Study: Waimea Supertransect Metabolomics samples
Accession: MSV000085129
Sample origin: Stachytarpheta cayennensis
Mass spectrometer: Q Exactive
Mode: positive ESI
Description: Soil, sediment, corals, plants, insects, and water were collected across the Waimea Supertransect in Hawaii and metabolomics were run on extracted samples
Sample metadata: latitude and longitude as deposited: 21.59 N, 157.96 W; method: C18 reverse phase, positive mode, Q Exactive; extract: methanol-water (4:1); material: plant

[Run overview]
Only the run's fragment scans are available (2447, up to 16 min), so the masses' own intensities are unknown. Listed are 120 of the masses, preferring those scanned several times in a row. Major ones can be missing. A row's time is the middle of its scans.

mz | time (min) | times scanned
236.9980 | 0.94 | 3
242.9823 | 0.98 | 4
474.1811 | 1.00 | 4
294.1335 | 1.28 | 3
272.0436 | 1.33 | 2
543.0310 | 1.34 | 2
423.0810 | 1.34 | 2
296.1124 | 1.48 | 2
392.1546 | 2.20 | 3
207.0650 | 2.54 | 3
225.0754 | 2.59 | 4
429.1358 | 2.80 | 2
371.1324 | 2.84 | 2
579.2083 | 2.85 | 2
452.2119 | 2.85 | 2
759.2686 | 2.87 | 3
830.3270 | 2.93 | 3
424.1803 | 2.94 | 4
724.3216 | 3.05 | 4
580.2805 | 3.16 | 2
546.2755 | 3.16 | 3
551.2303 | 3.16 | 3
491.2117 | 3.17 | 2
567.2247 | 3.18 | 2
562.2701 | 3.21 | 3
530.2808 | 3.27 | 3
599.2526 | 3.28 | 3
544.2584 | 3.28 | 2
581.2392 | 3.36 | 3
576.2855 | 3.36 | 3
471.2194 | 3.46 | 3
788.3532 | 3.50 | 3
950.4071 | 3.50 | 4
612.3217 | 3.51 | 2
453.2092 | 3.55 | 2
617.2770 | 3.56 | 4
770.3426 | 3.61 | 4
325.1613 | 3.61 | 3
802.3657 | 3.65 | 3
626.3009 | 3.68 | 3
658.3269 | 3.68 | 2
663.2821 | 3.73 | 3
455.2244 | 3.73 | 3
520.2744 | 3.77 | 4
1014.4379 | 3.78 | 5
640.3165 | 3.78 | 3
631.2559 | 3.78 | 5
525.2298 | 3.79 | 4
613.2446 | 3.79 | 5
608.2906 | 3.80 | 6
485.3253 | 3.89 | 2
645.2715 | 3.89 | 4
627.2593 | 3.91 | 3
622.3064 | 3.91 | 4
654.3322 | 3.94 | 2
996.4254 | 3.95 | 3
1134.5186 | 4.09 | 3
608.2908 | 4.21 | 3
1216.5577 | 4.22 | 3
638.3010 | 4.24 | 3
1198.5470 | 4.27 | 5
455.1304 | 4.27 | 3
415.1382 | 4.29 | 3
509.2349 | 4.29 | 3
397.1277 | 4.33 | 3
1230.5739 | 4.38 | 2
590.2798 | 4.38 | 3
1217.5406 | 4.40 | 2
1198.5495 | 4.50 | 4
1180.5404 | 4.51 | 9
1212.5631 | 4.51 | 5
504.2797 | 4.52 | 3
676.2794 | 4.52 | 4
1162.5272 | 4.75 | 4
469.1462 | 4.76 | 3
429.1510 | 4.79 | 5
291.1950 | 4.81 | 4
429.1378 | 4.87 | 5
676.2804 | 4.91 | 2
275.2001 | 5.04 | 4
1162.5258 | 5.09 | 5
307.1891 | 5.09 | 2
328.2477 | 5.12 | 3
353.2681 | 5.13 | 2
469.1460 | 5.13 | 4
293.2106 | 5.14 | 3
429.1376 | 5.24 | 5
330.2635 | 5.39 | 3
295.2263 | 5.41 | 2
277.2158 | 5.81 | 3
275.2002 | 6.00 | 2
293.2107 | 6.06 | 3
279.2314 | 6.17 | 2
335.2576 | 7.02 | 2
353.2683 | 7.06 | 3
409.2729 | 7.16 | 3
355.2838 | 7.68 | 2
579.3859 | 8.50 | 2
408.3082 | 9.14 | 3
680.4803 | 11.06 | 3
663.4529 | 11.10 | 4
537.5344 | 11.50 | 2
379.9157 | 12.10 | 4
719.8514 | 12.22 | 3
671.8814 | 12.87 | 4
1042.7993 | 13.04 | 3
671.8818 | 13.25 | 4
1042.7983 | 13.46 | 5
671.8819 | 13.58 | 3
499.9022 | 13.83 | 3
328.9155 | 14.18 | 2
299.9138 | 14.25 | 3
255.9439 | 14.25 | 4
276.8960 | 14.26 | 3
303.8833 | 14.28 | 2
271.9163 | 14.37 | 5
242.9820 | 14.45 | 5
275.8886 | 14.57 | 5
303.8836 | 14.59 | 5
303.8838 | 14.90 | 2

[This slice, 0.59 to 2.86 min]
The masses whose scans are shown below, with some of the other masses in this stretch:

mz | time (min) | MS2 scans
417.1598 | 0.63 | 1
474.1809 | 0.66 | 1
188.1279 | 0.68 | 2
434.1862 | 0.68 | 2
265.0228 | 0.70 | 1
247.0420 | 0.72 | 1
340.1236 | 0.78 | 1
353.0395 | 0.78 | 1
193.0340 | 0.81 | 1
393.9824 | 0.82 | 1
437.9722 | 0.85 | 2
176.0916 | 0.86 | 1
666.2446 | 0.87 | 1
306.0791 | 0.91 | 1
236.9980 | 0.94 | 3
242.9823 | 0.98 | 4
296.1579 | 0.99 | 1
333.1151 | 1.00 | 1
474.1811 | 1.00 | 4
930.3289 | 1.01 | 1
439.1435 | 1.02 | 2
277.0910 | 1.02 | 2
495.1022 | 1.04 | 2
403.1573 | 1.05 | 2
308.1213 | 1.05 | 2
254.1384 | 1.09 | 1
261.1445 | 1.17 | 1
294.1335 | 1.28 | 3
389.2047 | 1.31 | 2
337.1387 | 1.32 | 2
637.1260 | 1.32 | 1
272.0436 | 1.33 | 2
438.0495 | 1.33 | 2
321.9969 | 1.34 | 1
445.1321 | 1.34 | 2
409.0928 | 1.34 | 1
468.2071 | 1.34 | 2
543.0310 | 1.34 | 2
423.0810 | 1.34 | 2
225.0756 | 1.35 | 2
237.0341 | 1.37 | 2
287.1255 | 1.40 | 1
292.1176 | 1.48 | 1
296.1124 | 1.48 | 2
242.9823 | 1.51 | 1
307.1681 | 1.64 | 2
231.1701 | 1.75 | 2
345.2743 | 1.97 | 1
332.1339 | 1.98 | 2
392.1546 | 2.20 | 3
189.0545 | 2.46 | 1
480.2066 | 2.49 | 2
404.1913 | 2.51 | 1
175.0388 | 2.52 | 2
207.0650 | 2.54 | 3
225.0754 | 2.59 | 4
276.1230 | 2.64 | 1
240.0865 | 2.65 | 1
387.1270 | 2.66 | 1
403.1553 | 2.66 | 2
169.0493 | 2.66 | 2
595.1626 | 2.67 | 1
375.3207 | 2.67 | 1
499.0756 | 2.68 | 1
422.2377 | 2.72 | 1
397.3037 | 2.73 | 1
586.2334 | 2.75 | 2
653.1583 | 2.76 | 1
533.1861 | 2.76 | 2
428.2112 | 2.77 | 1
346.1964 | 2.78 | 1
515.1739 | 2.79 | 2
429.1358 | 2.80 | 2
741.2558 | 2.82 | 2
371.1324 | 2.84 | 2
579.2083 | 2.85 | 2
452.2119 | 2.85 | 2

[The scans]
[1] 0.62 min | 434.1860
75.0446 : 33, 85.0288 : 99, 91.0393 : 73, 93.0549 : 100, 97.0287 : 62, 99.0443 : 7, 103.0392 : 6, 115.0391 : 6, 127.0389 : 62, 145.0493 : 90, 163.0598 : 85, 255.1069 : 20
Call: Fragment formulas: 145.0493 C6H9O4+, 93.0549 C3H9O3+, 85.0288 C4H5O2+. Ion C15H32NO13+, likely [M+NH4]+ of C15H28O13; structure open. Class: Glycerolipids.
Candidates for C15H28O13 [M+NH4]+, with the chance of each: OCC(O)COC1OC(COC2OC(CO)C(O)C(O)C2O)C(O)C(O)C1O, p=0.09 | OCC1OC(OCC(O)COC2OC(CO)C(O)C(O)C2O)C(O)C(O)C1O, p=0.05 | 2-(D-glucopyranosyloxy)-3-hydroxypropyl D-galactopyranoside, OCC(COC1OC(CO)C(O)C(O)C1O)OC1OC(CO)C(O)C(O)C1O, p=0.04 | other, p=0.82

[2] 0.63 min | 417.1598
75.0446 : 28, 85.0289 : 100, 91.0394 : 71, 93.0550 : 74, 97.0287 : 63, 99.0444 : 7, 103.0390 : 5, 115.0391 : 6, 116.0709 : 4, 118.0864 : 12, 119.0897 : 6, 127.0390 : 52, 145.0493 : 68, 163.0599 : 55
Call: Appears at about the same time as scan 1, and together they fit one molecule, C15H28O13, as [M+NH4]+ there and [M+H]+ here. That would make the ion C15H29O13+.

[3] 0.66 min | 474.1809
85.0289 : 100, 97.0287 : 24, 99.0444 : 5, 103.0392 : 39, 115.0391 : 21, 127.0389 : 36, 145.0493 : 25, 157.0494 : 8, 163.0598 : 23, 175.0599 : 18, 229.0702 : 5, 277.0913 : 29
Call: Ion C17H32NO14+, likely [M+NH4]+ of C17H28O14; structure open.

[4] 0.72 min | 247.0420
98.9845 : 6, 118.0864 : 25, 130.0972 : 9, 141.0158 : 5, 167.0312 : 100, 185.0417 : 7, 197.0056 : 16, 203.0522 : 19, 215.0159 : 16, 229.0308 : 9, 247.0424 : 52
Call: Assigned ions: 215.0159 C6H8NaO7+, 203.0522 C6H12NaO6+, 167.0312 C6H8NaO4+. Ion C7H12NaO8+, likely [M+Na]+ of C7H12O8; structure open.

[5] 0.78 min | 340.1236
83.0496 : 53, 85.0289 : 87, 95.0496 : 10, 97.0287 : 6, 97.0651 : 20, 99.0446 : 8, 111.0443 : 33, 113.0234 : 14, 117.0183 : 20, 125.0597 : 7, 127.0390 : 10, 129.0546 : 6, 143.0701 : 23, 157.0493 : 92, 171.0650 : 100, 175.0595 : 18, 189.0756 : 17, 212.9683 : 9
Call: Ion C12H22NO10+, likely [M+NH4]+ of C12H18O10; structure open.
Candidates for C12H18O10 [M+NH4]+, with the chance of each: Lepidimoic acid, CC1OC(O)C(OC2OC(C(=O)O)=CC(O)C2O)C(O)C1O, p=0.17 | CC(O)C(O)C(O)C(C=O)OC1OC(C(=O)O)=CC(O)C1O, p=0.03 | other, p=0.80

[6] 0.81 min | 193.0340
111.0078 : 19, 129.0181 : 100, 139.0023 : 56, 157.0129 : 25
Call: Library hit: Citric acid; C6H8O7; [M+H]+; O=C(O)CC(O)(CC(=O)O)C(=O)O. Compound class: Carboxylic acids and derivatives.

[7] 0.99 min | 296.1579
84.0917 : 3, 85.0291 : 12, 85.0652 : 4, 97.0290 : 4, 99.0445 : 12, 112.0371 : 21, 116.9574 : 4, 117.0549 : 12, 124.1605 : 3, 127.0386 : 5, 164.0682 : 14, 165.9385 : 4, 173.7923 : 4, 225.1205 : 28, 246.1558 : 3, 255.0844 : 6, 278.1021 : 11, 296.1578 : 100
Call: Small ions: 127.0386 C6H7O3+, 117.0549 C5H9O3+, 99.0445 C5H7O2+, 97.0290 C5H5O2+, 85.0652 C5H9O+. Candidate ion formulas, none certain: C12H23N3NaO4+, score 0.09. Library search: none.

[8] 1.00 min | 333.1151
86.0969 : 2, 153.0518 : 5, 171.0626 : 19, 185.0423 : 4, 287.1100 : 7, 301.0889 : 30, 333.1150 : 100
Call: Ion C12H22NaO9+, likely [M+Na]+ of C12H22O9; structure open.

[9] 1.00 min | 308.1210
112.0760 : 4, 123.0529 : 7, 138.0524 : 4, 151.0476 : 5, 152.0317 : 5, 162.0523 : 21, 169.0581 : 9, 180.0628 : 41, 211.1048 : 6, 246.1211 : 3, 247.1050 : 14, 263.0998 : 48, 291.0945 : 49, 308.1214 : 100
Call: Fragments: 291.0945 C12H16N2NaO5+, 263.0998 C11H16N2NaO4+, 180.0628 C7H11NNaO3+. Ion C12H19N3NaO5+, likely [M+Na]+ of C12H19N3O5; structure open. Class: Carboxylic acids and derivatives.
Candidates for C12H19N3O5 [M+Na]+, with the chance of each: CC(=O)N1CCCC1C(=O)NC(CCC(N)=O)C(=O)O (in silico), p=0.20 | other, p=0.80

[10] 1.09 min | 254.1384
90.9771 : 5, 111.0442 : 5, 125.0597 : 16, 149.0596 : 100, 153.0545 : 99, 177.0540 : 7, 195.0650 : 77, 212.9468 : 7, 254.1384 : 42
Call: Ion formula C13H20NO4+; adduct and structure open.

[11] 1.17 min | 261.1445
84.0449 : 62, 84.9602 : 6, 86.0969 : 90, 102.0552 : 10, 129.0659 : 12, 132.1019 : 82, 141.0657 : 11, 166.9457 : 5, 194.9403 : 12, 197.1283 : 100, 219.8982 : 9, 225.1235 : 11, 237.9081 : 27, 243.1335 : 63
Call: Assigned product ions: 197.1283 C10H17N2O2+, 86.0969 C5H12N+. Ion C11H21N2O5+, likely [M+H]+ of C11H20N2O5; structure open. Class: Carboxylic acids and derivatives.
Candidates for C11H20N2O5 [M+H]+, with the chance of each: Glu-Leu, CC(C)CC(NC(=O)C(N)CCC(=O)O)C(=O)O, p=0.50 | glutamylisoleucine, CCC(C)C(NC(=O)C(N)CCC(=O)O)C(=O)O, p=0.04 | other, p=0.46

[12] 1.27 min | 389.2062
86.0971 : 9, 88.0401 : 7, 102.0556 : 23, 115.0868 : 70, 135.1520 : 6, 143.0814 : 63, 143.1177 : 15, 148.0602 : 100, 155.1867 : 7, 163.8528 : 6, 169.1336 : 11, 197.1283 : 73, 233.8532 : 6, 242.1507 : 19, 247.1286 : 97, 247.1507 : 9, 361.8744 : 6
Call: Candidate ion formulas, none certain: C21H29N2O5+, score 0.79. Top candidate: [M+H]+ of C21H28N2O5. Under C21H29N2O5+: assigned ions: 247.1286 C10H19N2O5+, 148.0602 C5H10NO4+. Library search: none.

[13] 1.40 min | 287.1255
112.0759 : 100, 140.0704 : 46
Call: Best ion formula, uncertain: C15H20NaO4+. Another ion of the same compound would help confirm this. Some main peaks are unassigned, so the spectrum may be mixed.

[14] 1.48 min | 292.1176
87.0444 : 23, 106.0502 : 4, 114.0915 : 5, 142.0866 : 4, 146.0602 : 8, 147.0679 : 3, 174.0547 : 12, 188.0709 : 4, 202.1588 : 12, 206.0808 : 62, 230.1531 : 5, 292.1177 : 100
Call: Peaks explained: 206.0808 C11H12NO3+, 87.0444 C4H7O2+. Best ion formula, uncertain: C15H18NO5+.

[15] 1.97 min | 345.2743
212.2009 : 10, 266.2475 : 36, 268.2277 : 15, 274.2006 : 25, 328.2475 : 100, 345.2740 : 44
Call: Ion formula C18H37N2O4+; adduct and structure open.

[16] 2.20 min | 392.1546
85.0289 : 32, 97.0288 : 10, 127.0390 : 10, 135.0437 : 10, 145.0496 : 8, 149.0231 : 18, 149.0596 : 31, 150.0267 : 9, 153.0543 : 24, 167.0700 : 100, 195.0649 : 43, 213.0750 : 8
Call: Ion C16H26NO10+, likely [M+NH4]+ of C16H22O10; structure open.

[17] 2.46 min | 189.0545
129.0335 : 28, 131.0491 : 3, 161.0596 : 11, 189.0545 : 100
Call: Assigned product ions: 161.0596 C10H9O2+, 129.0335 C9H5O+. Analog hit: Sinapyl alcohol | COc1cc(C=CCO)cc(OC)c1O | [M+H-H2O]+ | delta -4.0313 | -H4. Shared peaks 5, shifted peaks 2. Ion formula C11H9O3+. The link is tentative.

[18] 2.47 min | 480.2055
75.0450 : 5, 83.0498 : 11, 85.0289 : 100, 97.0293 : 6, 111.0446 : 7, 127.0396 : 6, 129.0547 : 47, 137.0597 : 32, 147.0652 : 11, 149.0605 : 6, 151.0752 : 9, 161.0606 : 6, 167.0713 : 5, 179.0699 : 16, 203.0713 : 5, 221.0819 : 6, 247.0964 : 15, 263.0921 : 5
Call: Peaks explained: 129.0547 C6H9O3+, 85.0289 C4H5O2+. Tentative: Verbasoside (C20H30O12, [M+NH4]+), CC1OC(OC2C(O)C(CO)OC(OCCc3ccc(O)c(O)c3)C2O)C(O)C(O)C1O, or a close isomer. Belongs to Organic oxygen compounds > Organooxygen compounds.

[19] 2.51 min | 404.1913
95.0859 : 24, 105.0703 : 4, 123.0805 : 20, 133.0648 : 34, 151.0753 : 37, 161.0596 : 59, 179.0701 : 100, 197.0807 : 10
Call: Small ions: 123.0805 C8H11O+, 95.0859 C7H11+. Candidate ion formulas, none certain: C18H30NO9+, score 0.88. Top candidate: [M+NH4]+ of C18H26O9. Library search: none.

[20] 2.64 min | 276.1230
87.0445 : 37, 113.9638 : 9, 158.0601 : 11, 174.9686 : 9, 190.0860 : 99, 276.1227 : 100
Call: Ion formula C15H18NO4+; adduct and structure open.

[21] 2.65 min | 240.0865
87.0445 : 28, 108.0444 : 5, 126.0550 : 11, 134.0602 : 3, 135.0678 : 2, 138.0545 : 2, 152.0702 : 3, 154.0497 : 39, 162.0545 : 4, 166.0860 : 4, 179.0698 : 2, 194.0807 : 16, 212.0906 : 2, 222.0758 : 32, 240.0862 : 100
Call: Ion C11H14NO5+, likely [M+H]+ of C11H13NO5; structure open.

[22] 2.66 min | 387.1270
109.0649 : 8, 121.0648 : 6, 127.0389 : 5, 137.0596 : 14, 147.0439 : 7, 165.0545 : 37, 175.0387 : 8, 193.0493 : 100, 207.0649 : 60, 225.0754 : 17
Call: Fragments: 225.0754 C11H13O5+, 207.0649 C11H11O4+, 193.0493 C10H9O4+, 175.0387 C10H7O3+, 165.0545 C9H9O3+, 137.0596 C8H9O2+. Best ion formula, uncertain: C17H23O10+.

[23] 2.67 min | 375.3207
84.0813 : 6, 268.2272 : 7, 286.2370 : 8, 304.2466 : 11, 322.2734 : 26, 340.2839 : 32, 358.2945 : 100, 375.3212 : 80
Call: Ion formula C20H43N2O4+; adduct and structure open.

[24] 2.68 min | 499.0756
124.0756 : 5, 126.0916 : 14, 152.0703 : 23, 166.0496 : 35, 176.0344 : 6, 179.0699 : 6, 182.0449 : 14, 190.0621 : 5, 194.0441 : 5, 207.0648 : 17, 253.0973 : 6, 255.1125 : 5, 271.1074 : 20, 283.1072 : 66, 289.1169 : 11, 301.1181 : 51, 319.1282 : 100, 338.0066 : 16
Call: Small ions: 166.0496 C8H8NO3+, 152.0703 C8H10NO2+, 126.0916 C7H12NO+. No formula scored well. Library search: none.

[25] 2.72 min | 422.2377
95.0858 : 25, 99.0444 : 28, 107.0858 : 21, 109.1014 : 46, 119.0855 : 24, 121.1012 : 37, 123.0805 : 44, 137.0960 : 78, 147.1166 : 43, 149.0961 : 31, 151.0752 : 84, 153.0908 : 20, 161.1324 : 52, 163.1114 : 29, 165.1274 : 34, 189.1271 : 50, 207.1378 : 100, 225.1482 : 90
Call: Fragment formulas: 225.1482 C13H21O3+, 207.1378 C13H19O2+, 151.0752 C9H11O2+. Ion C19H36NO9+, likely [M+NH4]+ of C19H32O9; structure open.

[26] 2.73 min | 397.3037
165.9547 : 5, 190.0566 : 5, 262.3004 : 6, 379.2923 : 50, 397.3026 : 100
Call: Ion C20H42N2NaO4+, likely [M+Na]+ of C20H42N2O4; structure open. Another ion of the same compound would help confirm this.

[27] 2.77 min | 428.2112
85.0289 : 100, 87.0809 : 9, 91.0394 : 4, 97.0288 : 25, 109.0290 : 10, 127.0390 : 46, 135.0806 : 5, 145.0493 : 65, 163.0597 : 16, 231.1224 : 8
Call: Fragment formulas: 163.0597 C6H11O5+, 145.0493 C6H9O4+, 127.0390 C6H7O3+, 109.0290 C6H5O2+, 97.0288 C5H5O2+, 85.0289 C4H5O2+. Ion C17H34NO11+, likely [M+NH4]+ of C17H30O11; structure open. Class: Fatty Acyls.
Candidates for C17H30O11 [M+NH4]+, with the chance of each: CC(C)=CCOC1OC(COC2OC(CO)C(O)C(O)C2O)C(O)C(O)C1O, p=0.35 | Lentztrehalose B, CC(C)=CCOC1C(CO)OC(OC2OC(CO)C(O)C(O)C2O)C(O)C1O, p=0.03 | other, p=0.62

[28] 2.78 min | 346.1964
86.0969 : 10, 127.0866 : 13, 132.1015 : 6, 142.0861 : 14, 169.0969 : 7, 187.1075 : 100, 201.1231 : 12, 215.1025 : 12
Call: Ion C15H28N3O6+, likely [M+H]+ of C15H27N3O6; structure open. Class: Polypeptides.
Candidates for C15H27N3O6 [M+H]+, with the chance of each: Asp-Val-Ile, CCC(C)C(NC(=O)C(NC(=O)C(N)CC(=O)O)C(C)C)C(=O)O, p=0.04 | Asp-Val-Leu, CC(C)CC(NC(=O)C(NC(=O)C(N)CC(=O)O)C(C)C)C(=O)O, p=0.04 | Val-Asp-Ile, CCC(C)C(NC(=O)C(CC(=O)O)NC(=O)C(N)C(C)C)C(=O)O, p=0.04 | other, p=0.88

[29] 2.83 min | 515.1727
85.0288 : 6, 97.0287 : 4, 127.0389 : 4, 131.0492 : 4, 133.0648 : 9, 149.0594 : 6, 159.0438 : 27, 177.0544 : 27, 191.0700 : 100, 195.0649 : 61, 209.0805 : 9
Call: Fragment formulas: 195.0649 C10H11O4+, 191.0700 C11H11O3+, 177.0544 C10H9O3+, 159.0438 C10H7O2+. Ion formula C23H31O13+; adduct and structure open.

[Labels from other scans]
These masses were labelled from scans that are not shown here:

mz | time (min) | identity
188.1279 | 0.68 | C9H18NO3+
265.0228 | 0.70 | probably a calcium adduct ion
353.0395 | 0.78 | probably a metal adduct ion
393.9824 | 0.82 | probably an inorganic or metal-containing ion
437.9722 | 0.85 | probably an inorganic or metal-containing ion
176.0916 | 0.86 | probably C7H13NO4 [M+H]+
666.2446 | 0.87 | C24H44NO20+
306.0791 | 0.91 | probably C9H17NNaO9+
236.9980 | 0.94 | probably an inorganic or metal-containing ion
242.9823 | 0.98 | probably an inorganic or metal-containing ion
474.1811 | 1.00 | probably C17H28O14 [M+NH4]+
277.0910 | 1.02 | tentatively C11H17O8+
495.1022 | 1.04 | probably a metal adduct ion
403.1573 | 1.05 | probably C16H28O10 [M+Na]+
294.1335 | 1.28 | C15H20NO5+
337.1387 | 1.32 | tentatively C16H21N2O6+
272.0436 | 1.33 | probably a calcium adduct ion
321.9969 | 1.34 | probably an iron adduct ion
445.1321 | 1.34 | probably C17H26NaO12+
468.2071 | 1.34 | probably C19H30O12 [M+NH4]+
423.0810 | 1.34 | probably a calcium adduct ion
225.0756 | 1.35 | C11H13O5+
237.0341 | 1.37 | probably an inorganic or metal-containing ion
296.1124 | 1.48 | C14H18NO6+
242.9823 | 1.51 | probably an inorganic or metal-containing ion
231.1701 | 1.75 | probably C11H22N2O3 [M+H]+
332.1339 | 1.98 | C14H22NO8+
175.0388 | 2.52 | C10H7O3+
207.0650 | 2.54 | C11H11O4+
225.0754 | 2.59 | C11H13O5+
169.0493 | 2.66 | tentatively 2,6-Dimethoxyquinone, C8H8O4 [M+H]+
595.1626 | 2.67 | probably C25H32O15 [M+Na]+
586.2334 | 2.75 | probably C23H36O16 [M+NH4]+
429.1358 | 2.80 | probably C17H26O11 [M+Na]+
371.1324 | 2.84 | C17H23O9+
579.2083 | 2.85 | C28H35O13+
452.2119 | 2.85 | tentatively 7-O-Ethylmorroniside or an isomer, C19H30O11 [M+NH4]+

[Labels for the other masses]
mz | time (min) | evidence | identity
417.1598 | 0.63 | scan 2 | probably C15H28O13 [M+H]+
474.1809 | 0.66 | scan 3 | probably C17H28O14 [M+NH4]+
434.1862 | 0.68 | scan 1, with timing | probably [M+NH4]+ of the molecule that gives 417.1598 (C15H28O13)
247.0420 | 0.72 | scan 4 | probably C7H12O8 [M+Na]+
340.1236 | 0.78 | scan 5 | probably C12H18O10 [M+NH4]+
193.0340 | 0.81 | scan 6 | putatively Citric acid, C6H8O7 [M+H]+
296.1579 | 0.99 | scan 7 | unknown
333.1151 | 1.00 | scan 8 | probably C12H22O9 [M+Na]+
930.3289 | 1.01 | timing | probably [2M+NH4]+ of the molecule that gives 474.1811 (C17H28O14)
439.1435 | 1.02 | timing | probably [M+H-H2O]+ of the molecule that gives 474.1811 (C17H28O14)
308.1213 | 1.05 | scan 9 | probably C12H19N3O5 [M+Na]+
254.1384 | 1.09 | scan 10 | C13H20NO4+
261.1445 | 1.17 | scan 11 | probably C11H20N2O5 [M+H]+
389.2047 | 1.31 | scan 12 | unknown
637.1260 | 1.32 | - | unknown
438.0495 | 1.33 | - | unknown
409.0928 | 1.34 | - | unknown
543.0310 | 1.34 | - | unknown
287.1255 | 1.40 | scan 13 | tentatively C15H20NaO4+ (the spectrum may be mixed)
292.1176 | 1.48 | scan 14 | tentatively C15H18NO5+
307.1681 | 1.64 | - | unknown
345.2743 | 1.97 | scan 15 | C18H37N2O4+
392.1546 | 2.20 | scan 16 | probably C16H22O10 [M+NH4]+
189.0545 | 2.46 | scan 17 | C11H9O3+
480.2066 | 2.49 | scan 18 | tentatively Verbasoside or an isomer, C20H30O12 [M+NH4]+
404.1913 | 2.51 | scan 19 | unknown
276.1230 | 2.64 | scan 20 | C15H18NO4+
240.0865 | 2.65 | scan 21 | probably C11H13NO5 [M+H]+
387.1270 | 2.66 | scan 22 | tentatively C17H23O10+
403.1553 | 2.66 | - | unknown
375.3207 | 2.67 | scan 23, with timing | probably [M+H]+ of the molecule that gives 397.3037 (C20H42N2O4)
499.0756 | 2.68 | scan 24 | unknown
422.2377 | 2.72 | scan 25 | probably C19H32O9 [M+NH4]+
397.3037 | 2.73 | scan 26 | probably C20H42N2O4 [M+Na]+
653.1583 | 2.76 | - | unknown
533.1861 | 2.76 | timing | probably [M+H-2H2O]+ of the molecule that gives 586.2334 (C23H36O16)
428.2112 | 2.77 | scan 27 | probably C17H30O11 [M+NH4]+
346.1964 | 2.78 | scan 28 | probably C15H27N3O6 [M+H]+
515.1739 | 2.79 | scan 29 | C23H31O13+
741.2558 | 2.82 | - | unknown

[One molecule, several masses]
- At 0.63 min, 2 masses probably come from one molecule, C15H28O13: 417.1598 [M+H]+ and 434.1862 [M+NH4]+.
- At 1.00 min, 3 masses probably come from one molecule, C17H28O14: 474.1811 [M+NH4]+, 439.1435 [M+H-H2O]+ and 930.3289 [2M+NH4]+.
- At 2.73 min, 2 masses probably come from one molecule, C20H42N2O4: 397.3037 [M+Na]+ and 375.3207 [M+H]+.
- At 2.75 min, 2 masses probably come from one molecule, C23H36O16: 586.2334 [M+NH4]+ and 533.1861 [M+H-2H2O]+.